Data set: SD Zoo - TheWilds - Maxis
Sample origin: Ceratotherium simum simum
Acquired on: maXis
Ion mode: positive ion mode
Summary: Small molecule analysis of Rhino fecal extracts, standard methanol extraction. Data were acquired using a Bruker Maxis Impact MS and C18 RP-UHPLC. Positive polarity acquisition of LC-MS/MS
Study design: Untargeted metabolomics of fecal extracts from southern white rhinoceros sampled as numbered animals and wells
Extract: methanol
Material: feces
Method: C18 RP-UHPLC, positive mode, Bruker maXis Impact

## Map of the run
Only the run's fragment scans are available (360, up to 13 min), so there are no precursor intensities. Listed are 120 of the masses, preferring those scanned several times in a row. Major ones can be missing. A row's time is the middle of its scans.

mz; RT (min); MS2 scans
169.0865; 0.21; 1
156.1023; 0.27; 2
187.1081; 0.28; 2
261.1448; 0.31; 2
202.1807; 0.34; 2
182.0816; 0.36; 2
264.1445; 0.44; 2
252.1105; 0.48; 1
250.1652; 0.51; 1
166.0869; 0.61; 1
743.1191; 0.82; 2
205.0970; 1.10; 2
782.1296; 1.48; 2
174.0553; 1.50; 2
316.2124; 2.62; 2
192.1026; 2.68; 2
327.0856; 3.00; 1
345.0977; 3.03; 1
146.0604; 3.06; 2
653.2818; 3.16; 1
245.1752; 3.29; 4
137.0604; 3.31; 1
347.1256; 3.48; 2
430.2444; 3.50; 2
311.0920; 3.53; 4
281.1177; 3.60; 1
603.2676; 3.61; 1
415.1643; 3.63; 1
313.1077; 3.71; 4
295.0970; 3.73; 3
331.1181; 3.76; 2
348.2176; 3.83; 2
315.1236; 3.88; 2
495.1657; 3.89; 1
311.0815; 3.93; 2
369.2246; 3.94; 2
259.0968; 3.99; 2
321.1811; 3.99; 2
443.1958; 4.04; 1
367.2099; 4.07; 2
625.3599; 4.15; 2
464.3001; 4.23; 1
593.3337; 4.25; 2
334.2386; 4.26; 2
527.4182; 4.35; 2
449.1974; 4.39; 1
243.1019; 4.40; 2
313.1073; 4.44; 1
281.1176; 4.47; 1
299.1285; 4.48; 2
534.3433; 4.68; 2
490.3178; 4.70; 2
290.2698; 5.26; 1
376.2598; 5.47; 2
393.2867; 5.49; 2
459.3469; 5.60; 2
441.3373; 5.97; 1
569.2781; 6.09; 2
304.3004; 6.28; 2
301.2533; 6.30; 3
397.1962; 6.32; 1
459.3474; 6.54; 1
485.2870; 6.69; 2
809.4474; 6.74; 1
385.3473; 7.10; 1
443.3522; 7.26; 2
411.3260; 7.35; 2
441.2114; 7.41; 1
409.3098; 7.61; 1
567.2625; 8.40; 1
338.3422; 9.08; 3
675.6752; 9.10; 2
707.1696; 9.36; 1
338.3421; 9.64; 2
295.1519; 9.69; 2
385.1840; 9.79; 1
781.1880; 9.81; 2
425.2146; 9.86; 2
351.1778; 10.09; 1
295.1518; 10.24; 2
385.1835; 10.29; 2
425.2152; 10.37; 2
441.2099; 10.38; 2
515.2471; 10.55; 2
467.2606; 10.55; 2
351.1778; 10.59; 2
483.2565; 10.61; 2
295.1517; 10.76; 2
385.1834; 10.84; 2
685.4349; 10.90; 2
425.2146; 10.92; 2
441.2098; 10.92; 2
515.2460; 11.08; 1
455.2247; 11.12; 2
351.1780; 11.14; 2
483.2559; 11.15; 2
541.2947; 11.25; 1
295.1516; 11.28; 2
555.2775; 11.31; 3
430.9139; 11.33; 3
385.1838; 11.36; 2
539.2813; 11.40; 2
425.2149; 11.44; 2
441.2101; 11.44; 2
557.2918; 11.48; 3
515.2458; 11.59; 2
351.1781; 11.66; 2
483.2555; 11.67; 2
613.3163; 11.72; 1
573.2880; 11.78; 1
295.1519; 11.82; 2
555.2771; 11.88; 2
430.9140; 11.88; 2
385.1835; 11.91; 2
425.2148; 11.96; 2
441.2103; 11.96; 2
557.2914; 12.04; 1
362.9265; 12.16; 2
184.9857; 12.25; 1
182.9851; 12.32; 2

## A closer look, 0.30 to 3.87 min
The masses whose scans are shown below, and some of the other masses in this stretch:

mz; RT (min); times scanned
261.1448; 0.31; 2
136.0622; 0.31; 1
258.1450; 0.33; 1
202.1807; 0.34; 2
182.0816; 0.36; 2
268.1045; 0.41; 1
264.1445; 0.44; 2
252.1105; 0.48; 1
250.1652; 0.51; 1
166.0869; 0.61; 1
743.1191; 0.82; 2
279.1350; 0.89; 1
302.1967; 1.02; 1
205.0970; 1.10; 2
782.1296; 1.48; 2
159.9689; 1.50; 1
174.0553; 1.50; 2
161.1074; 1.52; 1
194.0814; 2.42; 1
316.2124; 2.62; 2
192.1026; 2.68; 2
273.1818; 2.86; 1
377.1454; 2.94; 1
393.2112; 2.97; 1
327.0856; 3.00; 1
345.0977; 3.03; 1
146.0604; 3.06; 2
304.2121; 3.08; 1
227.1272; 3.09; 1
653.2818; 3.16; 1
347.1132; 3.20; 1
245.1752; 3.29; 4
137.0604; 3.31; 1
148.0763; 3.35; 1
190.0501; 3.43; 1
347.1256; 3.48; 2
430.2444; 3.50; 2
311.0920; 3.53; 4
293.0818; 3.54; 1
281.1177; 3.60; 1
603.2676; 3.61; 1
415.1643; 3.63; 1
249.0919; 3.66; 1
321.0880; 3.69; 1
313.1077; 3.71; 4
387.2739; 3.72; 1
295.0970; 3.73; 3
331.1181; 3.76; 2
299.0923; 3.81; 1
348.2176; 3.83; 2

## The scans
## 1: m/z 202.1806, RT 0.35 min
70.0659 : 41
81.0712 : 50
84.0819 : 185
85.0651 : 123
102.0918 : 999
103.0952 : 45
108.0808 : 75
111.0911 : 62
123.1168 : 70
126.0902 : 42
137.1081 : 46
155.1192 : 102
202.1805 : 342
C11H23NO2, [M+H]+: 4-Hydroxy-1-(2-hydroxyethyl)-2,2,6,6-tetramethylpiperidine or an isomer (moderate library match). CC1(C)CC(O)CC(C)(C)N1CCO.
Peak assignments:
81.0712: C6H9+
84.0819: C5H10N+
85.0651: C5H9O+
102.0918: C5H12NO+
123.1168: C9H15+
202.1805: precursor

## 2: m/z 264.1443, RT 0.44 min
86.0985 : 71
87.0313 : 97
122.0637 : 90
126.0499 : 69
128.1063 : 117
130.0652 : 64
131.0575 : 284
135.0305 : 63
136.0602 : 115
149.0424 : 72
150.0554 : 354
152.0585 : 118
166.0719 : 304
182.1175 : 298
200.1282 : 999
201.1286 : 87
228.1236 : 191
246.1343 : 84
Likely formula C11H21NO6 ([M+H]+, ion C11H22NO6+). Likely class: Carboxylic acids and derivatives.
Peak assignments:
128.1063: C7H14NO+
130.0652: C9H8N+
136.0602: C4H10NO4+
150.0554: C8H8NO2+
166.0719: C5H12NO5+ (C6H10O lost)
182.1175: C10H16NO2+
200.1282: C10H18NO3+ (CH2O2 + H2O lost)
228.1236: C11H18NO4+ (2 H2O lost)
246.1343: C11H20NO5+ (H2O lost)
Ranked candidates for C11H21NO6 [M+H]+:
CC(C)CC(NCC(=O)C(O)C(O)CO)C(=O)O: 0.12
CC(C)CC(NCC1(O)OCC(O)C1O)C(=O)O (in silico): 0.11
none of these: 0.77

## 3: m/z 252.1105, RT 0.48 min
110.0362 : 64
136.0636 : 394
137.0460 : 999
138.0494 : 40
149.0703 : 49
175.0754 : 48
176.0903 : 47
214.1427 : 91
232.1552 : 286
Likely formula C10H13N5O3 ([M+H]+, ion C10H14N5O3+).
Peak assignments:
136.0636: C7H8N2O+•
137.0460: C5H5N4O+

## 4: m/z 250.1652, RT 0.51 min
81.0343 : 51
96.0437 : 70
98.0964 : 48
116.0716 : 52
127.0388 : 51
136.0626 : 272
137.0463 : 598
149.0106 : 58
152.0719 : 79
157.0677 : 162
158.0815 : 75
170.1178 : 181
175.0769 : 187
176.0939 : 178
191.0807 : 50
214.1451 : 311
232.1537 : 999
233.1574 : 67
Likely formula C11H23NO5 ([M+H]+, ion C11H24NO5+). Likely class: Organooxygen compounds.
Peak assignments:
81.0343: C5H5O+
96.0437: C5H6NO+
98.0964: C6H12N+
116.0716: C5H10NO2+
127.0388: C6H7O3+
152.0719: C8H10NO2+
170.1178: C9H16NO2+
214.1451: C11H20NO3+ (2 H2O lost)
232.1537: C11H22NO4+ (H2O lost)

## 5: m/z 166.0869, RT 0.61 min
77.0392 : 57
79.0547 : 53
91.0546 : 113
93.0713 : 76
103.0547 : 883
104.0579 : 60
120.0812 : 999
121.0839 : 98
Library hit: Phenylalanine; C9H11NO2; [M+H]+; NC(Cc1ccccc1)C(=O)O. Stereochemistry is not determined. (Carboxylic acids and derivatives).
Peak assignments:
79.0547: C6H7+ (piece *c1ccccc1)
91.0546: C7H7+ benzyl/tropylium
103.0547: C8H7+ (CH5NO2 lost)
120.0812: C8H10N+ phenylalanine immonium

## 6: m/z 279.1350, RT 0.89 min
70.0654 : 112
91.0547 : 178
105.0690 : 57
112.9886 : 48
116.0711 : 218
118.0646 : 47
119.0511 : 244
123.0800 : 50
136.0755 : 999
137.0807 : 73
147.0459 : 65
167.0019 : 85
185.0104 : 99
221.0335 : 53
Level 3: C14H18N2O4 | [M+H]+ | tyrosyl-proline or isomer | C(c1ccc(O)cc1)C(N)C(=O)N1CCCC1C(=O)O. Class: Organic acids and derivatives / Carboxylic acids and derivatives.
Peak assignments:
70.0654: C4H8N+
91.0547: C7H7+
116.0711: C5H10NO2+
118.0646: C8H8N+
136.0755: C8H10NO+

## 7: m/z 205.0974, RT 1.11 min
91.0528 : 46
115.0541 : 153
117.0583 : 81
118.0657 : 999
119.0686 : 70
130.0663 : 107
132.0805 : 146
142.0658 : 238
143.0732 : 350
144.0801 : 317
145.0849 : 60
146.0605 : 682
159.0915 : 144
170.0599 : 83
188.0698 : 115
[M+H]+ of Tryptophan (C11H12N2O2); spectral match. NC(Cc1c[nH]c2ccccc12)C(=O)O Regioisomers cannot be ruled out by MS2. Compound class: Organoheterocyclic compounds / Indoles and derivatives.
Peak assignments:
115.0541: C9H7+ (C2H6N2O2 lost)
118.0657: C8H8N+ (piece *c1c[nH]c2ccccc12)
130.0663: C9H8N+ indolylmethyl (quinolinium)
132.0805: C9H10N+ (piece *Cc1c[nH]c2ccccc12)
142.0658: C10H8N+ (CH5NO2 lost)
143.0732: C10H9N+•
144.0801: C10H10N+ (CH3NO2 lost)
146.0605: C9H8NO+ (C2H5NO lost)
159.0915: C10H11N2+ tryptophan immonium
170.0599: C11H8NO+ (H2O + NH3 lost)
188.0698: C11H10NO2+ (NH3 lost)

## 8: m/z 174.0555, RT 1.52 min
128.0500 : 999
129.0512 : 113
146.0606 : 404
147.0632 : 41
Ion formula C10H8NO2+; adduct and structure open. Likely class: Indoles and derivatives.
Peak assignments:
128.0500: C9H6N+ (CH2O2 lost)
146.0606: C9H8NO+ (CO lost)

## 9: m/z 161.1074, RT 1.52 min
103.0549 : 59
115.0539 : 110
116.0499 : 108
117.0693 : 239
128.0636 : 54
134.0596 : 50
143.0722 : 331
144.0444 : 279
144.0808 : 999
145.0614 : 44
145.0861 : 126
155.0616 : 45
Ion formula C10H13N2+; adduct and structure open. Likely class: Indoles and derivatives.
Peak assignments:
103.0549: C8H7+ (C2H6N2 lost)
115.0539: C9H7+ (CH6N2 lost)
116.0499: C8H6N+ (C2H7N lost)
117.0693: C9H9+ (CH4N2 lost)
143.0722: C10H9N+•
144.0808: C10H10N+ (NH3 lost)

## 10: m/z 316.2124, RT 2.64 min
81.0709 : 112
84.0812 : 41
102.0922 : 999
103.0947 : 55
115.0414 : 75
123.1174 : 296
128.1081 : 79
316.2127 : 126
Likely formula C16H29NO5 ([M+H]+, ion C16H30NO5+). Likely class: Fatty Acyls.
Peak assignments:
81.0709: C6H9+
84.0812: C5H10N+
102.0922: C5H12NO+
123.1174: C9H15+
128.1081: C7H14NO+
316.2127: precursor
Ranked candidates for C16H29NO5 [M+H]+:
COC(=O)CCC(=O)OCCN1C(C)(C)CC(O)CC1(C)C: 0.11
CC1(C)CC(OC(=O)CCCC(=O)O)CC(C)(C)N1CCO (in silico): 0.03
COC(=O)CCC(=O)OC1CC(C)(C)N(CCO)C(C)(C)C1 (in silico): 0.03
none of these: 0.83

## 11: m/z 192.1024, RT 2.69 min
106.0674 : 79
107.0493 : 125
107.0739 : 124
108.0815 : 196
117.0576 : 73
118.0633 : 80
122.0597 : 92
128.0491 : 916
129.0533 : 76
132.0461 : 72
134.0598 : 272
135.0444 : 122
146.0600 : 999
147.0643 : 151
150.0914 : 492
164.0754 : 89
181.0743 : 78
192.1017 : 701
Ion formula C11H14NO2+; adduct and structure open.
Peak assignments:
107.0493: C7H7O+ (C4H7NO lost)
107.0739: C7H9N+•
108.0815: C7H10N+ (C4H4O2 lost)
122.0597: C7H8NO+ (C4H6O lost)
128.0491: C9H6N+
134.0598: C8H8NO+ (C3H6O lost)
135.0444: C8H7O2+ (C3H7N lost)
146.0600: C9H8NO+ (C2H6O lost)
150.0914: C9H12NO+ (C2H2O lost)
192.1017: precursor

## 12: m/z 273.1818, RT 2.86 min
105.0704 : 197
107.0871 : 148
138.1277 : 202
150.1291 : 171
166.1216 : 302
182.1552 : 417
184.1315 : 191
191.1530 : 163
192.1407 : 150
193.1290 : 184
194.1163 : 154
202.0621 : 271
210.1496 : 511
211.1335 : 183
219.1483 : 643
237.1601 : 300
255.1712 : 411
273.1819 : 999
Best ion formula, uncertain: C13H25N2O4+.
Peak assignments:
105.0704: C8H9+
138.1277: C9H16N+
150.1291: C10H16N+
182.1552: C11H20NO+ (C2H5NO3 lost)
210.1496: C12H20NO2+ (CH5NO2 lost)
211.1335: C12H19O3+ (CH6N2O lost)
219.1483: C13H19N2O+ (3 H2O lost)
237.1601: C13H21N2O2+ (2 H2O lost)
255.1712: C13H23N2O3+ (H2O lost)
273.1819: precursor

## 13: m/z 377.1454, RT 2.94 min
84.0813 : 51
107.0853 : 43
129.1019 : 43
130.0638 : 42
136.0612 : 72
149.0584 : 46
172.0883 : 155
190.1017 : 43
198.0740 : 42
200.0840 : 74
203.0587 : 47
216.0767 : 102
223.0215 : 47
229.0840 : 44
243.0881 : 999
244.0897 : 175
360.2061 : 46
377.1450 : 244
Riboflavin, Cc1cc2nc3c(=O)[nH]c(=O)nc-3n(CC(O)C(O)C(O)CO)c2cc1C; C17H20N4O6, [M+H]+. No standard was run. Likely class: Pteridines and derivatives.
Peak assignments:
84.0813: C5H10N+
107.0853: C8H11+
129.1019: C6H13N2O+
136.0612: C4H10NO4+
172.0883: C10H10N3+
198.0740: C4H12N3O6+
216.0767: C11H10N3O2+
229.0840: C9H13N2O5+
377.1450: precursor
Ranked candidates for C17H20N4O6 [M+H]+:
Riboflavin, Cc1cc2nc3c(=O)[nH]c(=O)nc-3n(CC(O)C(O)C(O)CO)c2cc1C: 0.90
none of these: 0.10

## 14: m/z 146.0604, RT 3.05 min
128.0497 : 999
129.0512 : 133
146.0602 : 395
Ion formula C9H8NO+; adduct and structure open. Likely class: Isoquinolines and derivatives.
Peak assignments:
128.0497: C9H6N+ (H2O lost)
146.0602: precursor

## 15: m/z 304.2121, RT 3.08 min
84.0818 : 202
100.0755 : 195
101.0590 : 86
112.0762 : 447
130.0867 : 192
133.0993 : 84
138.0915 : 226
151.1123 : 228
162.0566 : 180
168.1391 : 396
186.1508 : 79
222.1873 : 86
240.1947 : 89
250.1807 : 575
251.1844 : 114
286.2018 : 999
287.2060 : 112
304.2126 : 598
Likely formula C15H29NO5 ([M+H]+, ion C15H30NO5+). Likely class: Fatty Acyls.
Peak assignments:
84.0818: C5H10N+
100.0755: C5H10NO+
101.0590: C5H9O2+
112.0762: C6H10NO+
130.0867: C6H12NO2+
138.0915: C8H12NO+
151.1123: C10H15O+
168.1391: C10H18NO+
222.1873: C14H24NO+
240.1947: C14H26NO2+ (CH2O2 + H2O lost)
250.1807: C15H24NO2+ (3 H2O lost)
286.2018: C15H28NO4+ (H2O lost)
304.2126: precursor
Ranked candidates for C15H29NO5 [M+H]+:
O=C(O)CCCCCCCC(O)CNCCCCC(=O)O (in silico): 0.11
none of these: 0.89

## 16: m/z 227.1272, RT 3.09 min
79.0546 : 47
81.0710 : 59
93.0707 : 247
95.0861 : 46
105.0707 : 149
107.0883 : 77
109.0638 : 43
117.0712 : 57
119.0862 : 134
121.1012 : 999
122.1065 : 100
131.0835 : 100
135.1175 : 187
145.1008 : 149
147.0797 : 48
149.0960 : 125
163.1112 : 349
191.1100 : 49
Likely formula C12H18O4 ([M+H]+, ion C12H19O4+).
Peak assignments:
79.0546: C6H7+
81.0710: C6H9+
93.0707: C7H9+
95.0861: C7H11+
105.0707: C8H9+
117.0712: C9H9+
119.0862: C9H11+
121.1012: C9H13+
135.1175: C10H15+ (C2H4O4 lost)
145.1008: C11H13+
147.0797: C10H11O+
149.0960: C10H13O+ (C2H6O3 lost)
163.1112: C11H15O+ (CH2O2 + H2O lost)
Ranked candidates for C12H18O4 [M+H]+:
12-hydroxyjasmonic acid, O=C(O)CC1CCC(=O)C1CC=CCCO: 0.16
5-[4-(5-oxooxolan-2-yl)butyl]oxolan-2-one, O=C1CCC(CCCCC2CCC(=O)O2)O1: 0.10
3-(2-oxo-1-oxaspiro[4.5]decan-4-yl)propanoic acid, O=C(O)CCC1CC(=O)OC12CCCCC2: 0.03
none of these: 0.71

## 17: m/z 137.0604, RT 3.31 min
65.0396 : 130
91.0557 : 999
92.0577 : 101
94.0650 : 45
Best ion formula, uncertain: C8H9O2+. Possibly formed in the source.

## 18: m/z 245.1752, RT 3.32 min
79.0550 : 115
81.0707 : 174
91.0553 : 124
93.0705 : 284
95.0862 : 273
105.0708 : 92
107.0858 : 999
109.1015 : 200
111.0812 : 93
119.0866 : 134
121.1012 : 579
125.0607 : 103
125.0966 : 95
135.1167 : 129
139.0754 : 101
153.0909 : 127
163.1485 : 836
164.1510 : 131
Likely formula C13H24O4 ([M+H]+, ion C13H25O4+). Likely class: Prenol lipids.
Peak assignments:
79.0550: C6H7+
81.0707: C6H9+
91.0553: C7H7+
93.0705: C7H9+
95.0862: C7H11+
105.0708: C8H9+
107.0858: C8H11+
109.1015: C8H13+
111.0812: C7H11O+
119.0866: C9H11+
121.1012: C9H13+
125.0607: C7H9O2+
125.0966: C8H13O+
135.1167: C10H15+
163.1485: C12H19+

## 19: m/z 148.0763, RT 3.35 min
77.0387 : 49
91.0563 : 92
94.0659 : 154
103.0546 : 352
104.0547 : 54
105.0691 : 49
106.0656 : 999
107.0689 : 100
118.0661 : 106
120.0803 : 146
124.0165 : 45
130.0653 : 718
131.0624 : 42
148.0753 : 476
Likely O=C1CCc2ccccc2N1 (C9H9NO, [M+H]+). Likely class: Quinolines and derivatives.
Peak assignments:
77.0387: C6H5+ phenyl
94.0659: C6H8N+ (C3H2O lost)
103.0546: C8H7+ (CH3NO lost)
105.0691: C8H9+ (HNCO lost)
106.0656: C7H8N+ (C2H2O lost)
118.0661: C8H8N+ (CH2O lost)
120.0803: C8H10N+ (CO lost)
130.0653: C9H8N+ (H2O lost)
148.0753: precursor
Ranked candidates for C9H9NO [M+H]+:
O=C1CCc2ccccc2N1: 0.82
none of these: 0.18

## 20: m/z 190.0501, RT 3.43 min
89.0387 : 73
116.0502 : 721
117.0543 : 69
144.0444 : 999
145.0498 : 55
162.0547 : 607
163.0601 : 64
Neutral formula C10H7NO3 ([M+H]+); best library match Kynurenic acid, SMILES C(=O)(O)c1cc(=O)c2ccccc2[nH]1. Class: Organoheterocyclic compounds / Quinolines and derivatives.
Peak assignments:
89.0387: C7H5+
116.0502: C8H6N+ (C2H2O3 lost)
144.0444: C9H6NO+ (CH2O2 lost)
162.0547: C9H8NO2+ (CO lost)

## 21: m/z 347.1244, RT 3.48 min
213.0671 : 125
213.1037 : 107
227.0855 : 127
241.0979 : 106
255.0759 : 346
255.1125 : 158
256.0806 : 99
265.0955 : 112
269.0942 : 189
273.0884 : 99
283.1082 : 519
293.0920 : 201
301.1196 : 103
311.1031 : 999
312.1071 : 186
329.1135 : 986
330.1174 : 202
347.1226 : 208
Likely formula C17H18N2O6 ([M+H]+, ion C17H19N2O6+).
Peak assignments:
213.0671: C12H9N2O2+
213.1037: C13H13N2O+
241.0979: C14H13N2O2+
255.0759: C14H11N2O3+ (C3H8O3 lost)
255.1125: C15H15N2O2+ (C2H4O4 lost)
265.0955: C13H15NO5+•
269.0942: C15H13N2O3+ (C2H6O3 lost)
273.0884: C14H13N2O4+ (C3H6O2 lost)
283.1082: C16H15N2O3+ (CH2O2 + H2O lost)
293.0920: C17H13N2O3+ (3 H2O lost)
301.1196: C16H17N2O4+ (CH2O2 lost)
311.1031: C17H15N2O4+ (2 H2O lost)
329.1135: C17H17N2O5+ (H2O lost)
347.1226: precursor

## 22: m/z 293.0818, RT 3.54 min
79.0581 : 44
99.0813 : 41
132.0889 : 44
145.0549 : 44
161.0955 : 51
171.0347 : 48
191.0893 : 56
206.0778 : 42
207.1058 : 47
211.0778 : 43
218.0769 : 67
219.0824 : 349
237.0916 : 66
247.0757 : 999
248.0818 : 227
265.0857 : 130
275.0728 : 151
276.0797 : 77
Ion formula C18H13O4+; adduct and structure open.
Peak assignments:
219.0824: C16H11O+ (C2H2O3 lost)
237.0916: C16H13O2+ (C2O2 lost)
247.0757: C17H11O2+ (CH2O2 lost)
265.0857: C17H13O3+ (CO lost)
275.0728: C18H11O3+ (H2O lost)
Ranked candidates for C18H12O4 [M+H]+:
2,3-bis(4-hydroxyphenyl)cyclohexa-2,5-diene-1,4-dione, O=C1C=CC(=O)C(c2ccc(O)cc2)=C1c1ccc(O)cc1: 0.06
4,5,9-trihydroxy-2-methylbenzo[b]fluoren-10-one, Cc1cc(O)c2c(c1)C=C1C(=O)c3c(O)cccc3C(O)=C12: 0.04
none of these: 0.90

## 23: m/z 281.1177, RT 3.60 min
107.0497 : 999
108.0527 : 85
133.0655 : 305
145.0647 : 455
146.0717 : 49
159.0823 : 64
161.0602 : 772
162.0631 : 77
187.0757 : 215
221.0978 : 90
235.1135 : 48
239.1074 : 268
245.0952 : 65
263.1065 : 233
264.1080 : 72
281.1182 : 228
Ion formula C18H17O3+; adduct and structure open.
Peak assignments:
107.0497: C7H7O+
133.0655: C9H9O+
145.0647: C10H9O+
161.0602: C10H9O2+
187.0757: C12H11O2+ (C6H6O lost)
221.0978: C16H13O+ (C2H4O2 lost)
235.1135: C17H15O+ (CH2O2 lost)
239.1074: C16H15O2+ (C2H2O lost)
245.0952: C18H13O+ (2 H2O lost)
263.1065: C18H15O2+ (H2O lost)

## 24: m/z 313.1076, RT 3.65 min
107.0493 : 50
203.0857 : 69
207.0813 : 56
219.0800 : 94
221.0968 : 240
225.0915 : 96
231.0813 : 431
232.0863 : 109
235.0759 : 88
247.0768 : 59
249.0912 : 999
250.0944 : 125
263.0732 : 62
Likely formula C18H16O5 ([M+H]+, ion C18H17O5+).
Peak assignments:
107.0493: C7H7O+
203.0857: C16H11+
207.0813: C15H11O+
219.0800: C16H11O+ (C2H6O4 lost)
221.0968: C16H13O+ (C2H4O4 lost)
225.0915: C15H13O2+ (C3H4O3 lost)
231.0813: C17H11O+
235.0759: C16H11O2+ (C2H6O3 lost)
247.0768: C17H11O2+
249.0912: C17H13O2+ (CH2O2 + H2O lost)

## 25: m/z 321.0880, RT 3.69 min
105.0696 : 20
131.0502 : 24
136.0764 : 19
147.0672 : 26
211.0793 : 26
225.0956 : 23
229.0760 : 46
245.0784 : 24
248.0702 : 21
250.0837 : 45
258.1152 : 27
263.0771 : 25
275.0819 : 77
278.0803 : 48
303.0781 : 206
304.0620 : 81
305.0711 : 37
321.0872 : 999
Likely formula C18H12N2O4 ([M+H]+, ion C18H13N2O4+).
Peak assignments:
131.0502: C9H7O+
229.0760: C16H9N2+ (C2H4O4 lost)
248.0702: C16H10NO2+ (C2H3NO2 lost)
275.0819: C17H11N2O2+ (CH2O2 lost)
278.0803: C17H12NO3+ (HNCO lost)
303.0781: C18H11N2O3+ (H2O lost)
304.0620: C18H10NO4+ (NH3 lost)
305.0711: C18H11NO4+•
321.0872: precursor
Ranked candidates for C18H12N2O4 [M+H]+:
N#Cc1cn(-c2ccc(C(=O)O)c(O)c2)cc1-c1ccccc1O: 0.04
N#Cc1cn(-c2ccc(C(=O)O)c(O)c2)cc1-c1cccc(O)c1: 0.03
N#Cc1cn(-c2ccc(C(=O)O)c(O)c2)cc1-c1ccc(O)cc1: 0.03
none of these: 0.90

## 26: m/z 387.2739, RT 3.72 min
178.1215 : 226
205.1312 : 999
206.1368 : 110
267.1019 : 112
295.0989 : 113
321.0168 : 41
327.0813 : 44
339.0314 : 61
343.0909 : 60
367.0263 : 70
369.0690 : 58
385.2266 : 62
Ion formula C20H36N4NaO2+; adduct and structure open. This scan alone may not settle the call.
Peak assignments:
178.1215: C9H17NNaO+
205.1312: C10H18N2NaO+

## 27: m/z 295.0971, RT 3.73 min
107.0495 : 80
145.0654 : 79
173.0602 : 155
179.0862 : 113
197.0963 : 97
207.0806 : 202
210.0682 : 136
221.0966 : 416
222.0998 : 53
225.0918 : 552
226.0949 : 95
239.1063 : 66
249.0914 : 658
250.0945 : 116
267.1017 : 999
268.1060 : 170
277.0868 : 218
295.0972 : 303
Appears at about the same time as scan 24, and together they fit one molecule, C18H16O5, as [M+H]+ there and [M+H-H2O]+ here. The ion is then C18H15O4+.
Peak assignments:
107.0495: C7H7O+
145.0654: C10H9O+
173.0602: C11H9O2+
179.0862: C14H11+
197.0963: C14H13O+ (C4H2O3 lost)
207.0806: C15H11O+ (C3H4O3 lost)
210.0682: C14H10O2+•
221.0966: C16H13O+ (C2H2O3 lost)
225.0918: C15H13O2+ (C3H2O2 lost)
239.1063: C16H15O2+ (C2O2 lost)
249.0914: C17H13O2+ (CH2O2 lost)
267.1017: C17H15O3+ (CO lost)
277.0868: C18H13O3+ (H2O lost)
295.0972: precursor

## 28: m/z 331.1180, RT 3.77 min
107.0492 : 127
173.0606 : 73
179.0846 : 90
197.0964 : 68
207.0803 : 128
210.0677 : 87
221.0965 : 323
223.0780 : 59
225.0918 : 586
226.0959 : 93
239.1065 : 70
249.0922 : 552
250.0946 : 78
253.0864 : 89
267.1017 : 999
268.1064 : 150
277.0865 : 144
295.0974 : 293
Likely formula C18H18O6 ([M+H]+, ion C18H19O6+).
Peak assignments:
107.0492: C7H7O+
173.0606: C11H9O2+
197.0964: C14H13O+
207.0803: C15H11O+
221.0965: C16H13O+
225.0918: C15H13O2+
239.1065: C16H15O2+ (C2H4O4 lost)
249.0922: C17H13O2+
253.0864: C16H13O3+ (C2H6O3 lost)
267.1017: C17H15O3+ (CH2O2 + H2O lost)
277.0865: C18H13O3+ (3 H2O lost)
295.0974: C18H15O4+ (2 H2O lost)

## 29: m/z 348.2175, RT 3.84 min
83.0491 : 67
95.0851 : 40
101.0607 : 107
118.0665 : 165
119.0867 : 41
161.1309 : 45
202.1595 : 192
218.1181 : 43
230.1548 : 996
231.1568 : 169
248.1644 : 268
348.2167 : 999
Ion formula C20H30NO4+; adduct and structure open.
Peak assignments:
83.0491: C5H7O+
95.0851: C7H11+
101.0607: C5H9O2+
118.0665: C8H8N+
119.0867: C9H11+
202.1595: C14H20N+
218.1181: C13H16NO2+
230.1548: C15H20NO+
248.1644: C15H22NO2+
348.2167: precursor

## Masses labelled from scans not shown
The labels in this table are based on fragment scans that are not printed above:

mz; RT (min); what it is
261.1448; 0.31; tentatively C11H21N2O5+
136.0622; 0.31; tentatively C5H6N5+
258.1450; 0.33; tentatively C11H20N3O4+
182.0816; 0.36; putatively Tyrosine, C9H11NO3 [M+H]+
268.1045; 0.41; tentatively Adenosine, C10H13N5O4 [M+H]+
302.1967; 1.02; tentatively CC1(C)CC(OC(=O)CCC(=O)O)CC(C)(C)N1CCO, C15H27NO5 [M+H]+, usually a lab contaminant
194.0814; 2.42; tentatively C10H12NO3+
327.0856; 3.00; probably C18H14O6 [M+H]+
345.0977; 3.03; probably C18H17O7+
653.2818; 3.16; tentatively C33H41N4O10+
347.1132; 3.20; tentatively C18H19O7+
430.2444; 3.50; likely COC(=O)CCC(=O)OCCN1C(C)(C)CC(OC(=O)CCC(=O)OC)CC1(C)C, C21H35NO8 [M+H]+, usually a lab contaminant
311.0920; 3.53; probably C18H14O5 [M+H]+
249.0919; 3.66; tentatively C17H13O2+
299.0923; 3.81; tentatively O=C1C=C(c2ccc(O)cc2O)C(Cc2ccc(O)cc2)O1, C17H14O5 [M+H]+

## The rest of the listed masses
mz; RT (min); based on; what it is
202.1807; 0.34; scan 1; tentatively 4-Hydroxy-1-(2-hydroxyethyl)-2,2,6,6-tetramethylpiperidine or an isomer, C11H23NO2 [M+H]+, usually a lab contaminant
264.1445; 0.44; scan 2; probably C11H21NO6 [M+H]+
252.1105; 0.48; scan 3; probably C10H13N5O3 [M+H]+
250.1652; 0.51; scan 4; probably C11H23NO5 [M+H]+
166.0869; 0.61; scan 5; putatively Phenylalanine, C9H11NO2 [M+H]+
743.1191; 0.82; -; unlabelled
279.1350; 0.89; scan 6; tentatively tyrosyl-proline or an isomer, C14H18N2O4 [M+H]+
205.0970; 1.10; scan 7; putatively Tryptophan, C11H12N2O2 [M+H]+
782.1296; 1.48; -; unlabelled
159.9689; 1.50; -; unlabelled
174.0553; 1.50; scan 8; C10H8NO2+
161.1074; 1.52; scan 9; C10H13N2+
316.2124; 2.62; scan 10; probably C16H29NO5 [M+H]+
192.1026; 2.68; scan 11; C11H14NO2+
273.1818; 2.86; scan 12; tentatively C13H25N2O4+
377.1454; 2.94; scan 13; Riboflavin, C17H20N4O6 [M+H]+
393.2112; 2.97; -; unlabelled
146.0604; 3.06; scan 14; C9H8NO+
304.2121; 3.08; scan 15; probably C15H29NO5 [M+H]+
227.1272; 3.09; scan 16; probably C12H18O4 [M+H]+
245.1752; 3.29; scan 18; probably C13H24O4 [M+H]+
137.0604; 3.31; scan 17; tentatively C8H9O2+
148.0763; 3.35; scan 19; likely O=C1CCc2ccccc2N1, C9H9NO [M+H]+
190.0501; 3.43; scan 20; putatively Kynurenic acid, C10H7NO3 [M+H]+
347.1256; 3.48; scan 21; probably C17H18N2O6 [M+H]+
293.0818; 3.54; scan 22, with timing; probably [M+H-H2O]+ of the molecule that gives 311.0920 (C18H14O5)
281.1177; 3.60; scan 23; C18H17O3+
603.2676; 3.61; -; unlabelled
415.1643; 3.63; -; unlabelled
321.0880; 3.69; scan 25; probably C18H12N2O4 [M+H]+
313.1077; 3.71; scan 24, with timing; probably [M+H-H2O]+ of the molecule that gives 331.1181 (C18H18O6)
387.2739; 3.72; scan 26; probably C20H36N4NaO2+
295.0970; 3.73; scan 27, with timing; probably [M+H-2H2O]+ of the molecule that gives 331.1181 (C18H18O6)
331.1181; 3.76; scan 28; probably C18H18O6 [M+H]+
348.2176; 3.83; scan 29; C20H30NO4+

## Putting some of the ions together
- At 3.53 min, 2 masses probably come from one molecule, C18H14O5: 311.0920 [M+H]+ and 293.0818 [M+H-H2O]+.
- At 3.76 min, 3 masses probably come from one molecule, C18H18O6: 331.1181 [M+H]+, 313.1077 [M+H-H2O]+ and 295.0970 [M+H-2H2O]+.